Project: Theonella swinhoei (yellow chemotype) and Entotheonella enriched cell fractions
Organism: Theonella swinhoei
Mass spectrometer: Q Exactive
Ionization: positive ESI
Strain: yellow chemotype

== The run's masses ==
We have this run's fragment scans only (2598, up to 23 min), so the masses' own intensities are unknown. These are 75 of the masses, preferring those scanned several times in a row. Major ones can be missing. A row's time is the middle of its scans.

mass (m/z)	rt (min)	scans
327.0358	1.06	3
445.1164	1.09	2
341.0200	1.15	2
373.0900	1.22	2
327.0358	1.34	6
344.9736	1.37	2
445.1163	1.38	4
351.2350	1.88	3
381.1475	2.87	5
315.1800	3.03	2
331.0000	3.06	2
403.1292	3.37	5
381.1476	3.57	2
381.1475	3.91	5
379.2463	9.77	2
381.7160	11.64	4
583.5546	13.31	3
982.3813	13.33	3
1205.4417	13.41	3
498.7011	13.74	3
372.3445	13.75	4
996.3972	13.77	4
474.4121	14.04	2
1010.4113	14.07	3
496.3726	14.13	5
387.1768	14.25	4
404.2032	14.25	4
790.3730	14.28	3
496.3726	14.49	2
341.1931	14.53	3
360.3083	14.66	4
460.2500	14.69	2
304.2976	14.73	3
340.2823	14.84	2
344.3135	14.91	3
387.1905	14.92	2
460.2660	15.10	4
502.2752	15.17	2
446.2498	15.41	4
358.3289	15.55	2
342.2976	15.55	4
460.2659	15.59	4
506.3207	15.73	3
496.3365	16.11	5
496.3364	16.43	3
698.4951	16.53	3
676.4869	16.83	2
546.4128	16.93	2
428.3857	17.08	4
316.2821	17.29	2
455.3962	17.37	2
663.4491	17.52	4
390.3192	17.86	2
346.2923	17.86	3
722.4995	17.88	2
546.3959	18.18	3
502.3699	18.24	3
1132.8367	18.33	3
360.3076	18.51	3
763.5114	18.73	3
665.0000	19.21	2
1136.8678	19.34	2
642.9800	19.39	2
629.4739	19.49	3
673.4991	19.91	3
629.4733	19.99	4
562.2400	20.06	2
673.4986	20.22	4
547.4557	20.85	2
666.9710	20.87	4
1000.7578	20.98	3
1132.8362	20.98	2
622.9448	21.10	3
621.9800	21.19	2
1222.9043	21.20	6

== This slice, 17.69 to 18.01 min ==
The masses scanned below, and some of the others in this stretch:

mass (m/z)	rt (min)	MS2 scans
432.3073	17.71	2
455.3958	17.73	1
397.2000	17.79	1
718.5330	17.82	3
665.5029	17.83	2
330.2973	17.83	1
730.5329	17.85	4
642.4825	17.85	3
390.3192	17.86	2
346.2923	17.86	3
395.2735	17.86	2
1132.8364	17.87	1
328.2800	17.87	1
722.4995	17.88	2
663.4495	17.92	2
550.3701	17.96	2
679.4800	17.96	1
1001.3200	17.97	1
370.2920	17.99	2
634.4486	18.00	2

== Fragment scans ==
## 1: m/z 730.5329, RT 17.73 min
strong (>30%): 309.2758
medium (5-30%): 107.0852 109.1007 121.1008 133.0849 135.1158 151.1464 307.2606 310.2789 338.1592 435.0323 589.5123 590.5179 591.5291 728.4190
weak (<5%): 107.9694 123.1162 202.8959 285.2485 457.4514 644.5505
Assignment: Ion formula probably C40H77NO8P+. Confidence 0.84. Class: Glycerophospholipids.

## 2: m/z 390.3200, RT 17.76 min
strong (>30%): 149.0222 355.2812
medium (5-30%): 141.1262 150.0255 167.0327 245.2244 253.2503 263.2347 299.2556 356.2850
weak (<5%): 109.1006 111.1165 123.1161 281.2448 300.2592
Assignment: Composition C21H44NO5+; not identified further. This scan alone may not settle the call.

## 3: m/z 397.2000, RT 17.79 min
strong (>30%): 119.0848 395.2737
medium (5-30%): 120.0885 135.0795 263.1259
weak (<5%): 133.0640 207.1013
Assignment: Ion formula probably C24H29O5+. This scan alone may not settle the call. Much of the strong signal is not assigned to this ion.

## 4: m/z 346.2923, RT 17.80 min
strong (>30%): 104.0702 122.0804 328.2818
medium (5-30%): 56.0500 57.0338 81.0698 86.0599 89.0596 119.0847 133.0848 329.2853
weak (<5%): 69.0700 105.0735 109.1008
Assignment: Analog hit: Thr-C15:0 | CCCCCCCCCCCCCCC(=O)NC(C(=O)O)C(C)O | [M+H]+ | delta +2.0157 | +H2. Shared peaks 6, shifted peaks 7. Formula C19H39NO4, [M+H]+. The link is tentative.

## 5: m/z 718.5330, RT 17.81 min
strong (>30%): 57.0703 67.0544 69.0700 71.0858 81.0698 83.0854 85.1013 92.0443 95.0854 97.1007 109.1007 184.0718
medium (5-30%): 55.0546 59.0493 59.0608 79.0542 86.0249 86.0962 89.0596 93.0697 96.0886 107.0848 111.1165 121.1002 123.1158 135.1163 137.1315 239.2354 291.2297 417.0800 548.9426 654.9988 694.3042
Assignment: Level 3: PC 31:1 | C39H76NO8P | [M+H]+.

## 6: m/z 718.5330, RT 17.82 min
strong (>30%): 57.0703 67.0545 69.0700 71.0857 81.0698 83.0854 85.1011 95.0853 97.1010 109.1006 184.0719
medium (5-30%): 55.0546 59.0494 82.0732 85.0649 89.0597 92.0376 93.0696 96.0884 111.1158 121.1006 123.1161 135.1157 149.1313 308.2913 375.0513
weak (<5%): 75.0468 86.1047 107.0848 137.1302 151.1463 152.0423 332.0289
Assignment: [M+H]+ of PC 31:1, C39H76NO8P (rule-based lipid annotation).

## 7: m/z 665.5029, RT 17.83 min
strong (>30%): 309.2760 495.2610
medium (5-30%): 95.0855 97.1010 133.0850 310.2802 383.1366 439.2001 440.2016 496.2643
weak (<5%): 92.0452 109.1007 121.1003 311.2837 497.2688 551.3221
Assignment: By mass alone: 97.1010 C7H13+, 95.0855 C7H11+. Formula: undetermined. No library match.

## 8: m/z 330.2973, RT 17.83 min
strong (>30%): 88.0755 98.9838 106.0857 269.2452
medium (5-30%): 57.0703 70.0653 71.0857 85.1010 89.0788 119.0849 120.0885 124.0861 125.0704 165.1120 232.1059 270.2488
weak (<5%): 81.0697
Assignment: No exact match. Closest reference: Lauryl diethanolamide, CCCCCCCCCCCC(=O)N(CCO)CCO ([M+H]+ 288.2533), shifted by +42.0470 (+C3H6). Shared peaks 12, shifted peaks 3. Likely C19H39NO3, observed as [M+H]+. Most simply C3H6 more (longer chain), position undetermined. The formula is firmer than the structure.

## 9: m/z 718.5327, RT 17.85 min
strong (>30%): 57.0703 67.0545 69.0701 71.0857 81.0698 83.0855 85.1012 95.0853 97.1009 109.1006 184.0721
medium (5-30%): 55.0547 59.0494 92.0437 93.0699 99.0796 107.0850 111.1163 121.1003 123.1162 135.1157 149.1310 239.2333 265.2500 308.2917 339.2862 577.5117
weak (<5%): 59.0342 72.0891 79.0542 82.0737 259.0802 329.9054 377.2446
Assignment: Composition C39H77NO8P+; not identified further. Confidence 0.99. Class: Glycerophospholipids.

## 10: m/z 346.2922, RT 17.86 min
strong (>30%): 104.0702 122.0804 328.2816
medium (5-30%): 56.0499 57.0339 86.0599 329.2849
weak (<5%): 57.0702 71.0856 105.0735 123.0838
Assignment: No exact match. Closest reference: Thr-C15:0, CCCCCCCCCCCCCCC(=O)NC(C(=O)O)C(C)O ([M+H]+ 344.2795), shifted by +2.0157 (+H2). 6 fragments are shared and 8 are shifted. Ion C19H40NO4+, neutral C19H39NO4. The formula is firmer than the structure.

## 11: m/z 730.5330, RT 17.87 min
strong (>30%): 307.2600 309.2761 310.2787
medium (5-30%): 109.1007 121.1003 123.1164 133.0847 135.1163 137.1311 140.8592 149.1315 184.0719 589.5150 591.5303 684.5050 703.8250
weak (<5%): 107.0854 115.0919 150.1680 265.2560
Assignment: Ion formula probably C40H77NO8P+. Confidence 0.84. Class: Glycerophospholipids.

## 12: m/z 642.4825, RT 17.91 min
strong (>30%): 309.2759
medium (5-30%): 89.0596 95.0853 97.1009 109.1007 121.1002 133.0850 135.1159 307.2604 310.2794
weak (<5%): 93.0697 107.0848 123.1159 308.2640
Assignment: By mass alone: 121.1002 C9H13+, 109.1007 C8H13+, 97.1009 C7H13+, 95.0853 C7H11+, 89.0596 C4H9O2+. Candidate ion formulas, none certain: C43H64NO3+ 0.25. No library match.

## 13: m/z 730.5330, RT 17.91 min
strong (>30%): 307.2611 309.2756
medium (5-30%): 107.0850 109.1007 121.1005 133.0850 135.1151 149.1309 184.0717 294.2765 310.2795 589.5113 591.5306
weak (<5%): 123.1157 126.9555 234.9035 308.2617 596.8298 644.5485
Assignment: Ion formula probably C40H77NO8P+. Confidence 0.84. Class: Glycerophospholipids.

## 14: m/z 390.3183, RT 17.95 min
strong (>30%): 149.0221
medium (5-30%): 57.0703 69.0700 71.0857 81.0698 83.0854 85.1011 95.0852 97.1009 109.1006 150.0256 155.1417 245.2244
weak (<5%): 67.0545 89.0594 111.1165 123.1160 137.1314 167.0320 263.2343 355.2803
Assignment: C21H44NO5+; most likely C21H40O5 as [M+NH4]+. No structure assigned.

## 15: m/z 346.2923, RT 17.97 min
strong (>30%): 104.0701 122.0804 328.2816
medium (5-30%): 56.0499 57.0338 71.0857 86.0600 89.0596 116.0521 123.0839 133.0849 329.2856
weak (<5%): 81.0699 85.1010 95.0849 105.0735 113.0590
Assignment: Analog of Thr-C15:0 (CCCCCCCCCCCCCCC(=O)NC(C(=O)O)C(C)O); mass difference +2.0157, +H2. (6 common, 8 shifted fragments) Likely C19H39NO4, observed as [M+H]+. The link is tentative.

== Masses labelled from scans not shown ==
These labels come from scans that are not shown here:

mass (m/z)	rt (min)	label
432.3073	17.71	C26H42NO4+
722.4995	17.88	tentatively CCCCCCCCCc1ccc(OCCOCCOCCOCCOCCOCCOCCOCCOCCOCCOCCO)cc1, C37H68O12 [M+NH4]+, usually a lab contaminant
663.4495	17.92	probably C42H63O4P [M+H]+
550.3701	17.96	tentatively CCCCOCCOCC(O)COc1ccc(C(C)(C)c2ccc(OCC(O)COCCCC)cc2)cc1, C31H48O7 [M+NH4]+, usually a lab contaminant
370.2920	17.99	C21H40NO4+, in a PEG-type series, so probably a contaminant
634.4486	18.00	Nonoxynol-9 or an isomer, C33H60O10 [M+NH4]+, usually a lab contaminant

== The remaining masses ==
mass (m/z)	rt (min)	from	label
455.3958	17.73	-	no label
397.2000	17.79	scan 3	tentatively C24H29O5+ (the spectrum may be mixed)
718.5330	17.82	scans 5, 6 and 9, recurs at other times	PC 31:1, C39H76NO8P [M+H]+ (perhaps background, or a peak's tail)
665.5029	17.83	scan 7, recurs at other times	no label (perhaps background, or a peak's tail)
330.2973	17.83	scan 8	probably C19H39NO3 [M+H]+
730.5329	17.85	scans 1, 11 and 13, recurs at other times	tentatively C40H77NO8P+ (perhaps background, or a peak's tail)
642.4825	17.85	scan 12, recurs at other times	no label (perhaps background, or a peak's tail)
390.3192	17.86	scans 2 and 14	probably C21H40O5 [M+NH4]+
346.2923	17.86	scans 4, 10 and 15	probably C19H39NO4 [M+H]+
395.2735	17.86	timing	probably [M+Na]+ of the molecule that gives 390.3192 (C21H40O5)
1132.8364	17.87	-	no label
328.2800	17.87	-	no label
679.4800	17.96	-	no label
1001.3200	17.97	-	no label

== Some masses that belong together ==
- At 17.86 min, 2 masses probably come from one molecule, C21H40O5: 390.3192 [M+NH4]+ and 395.2735 [M+Na]+.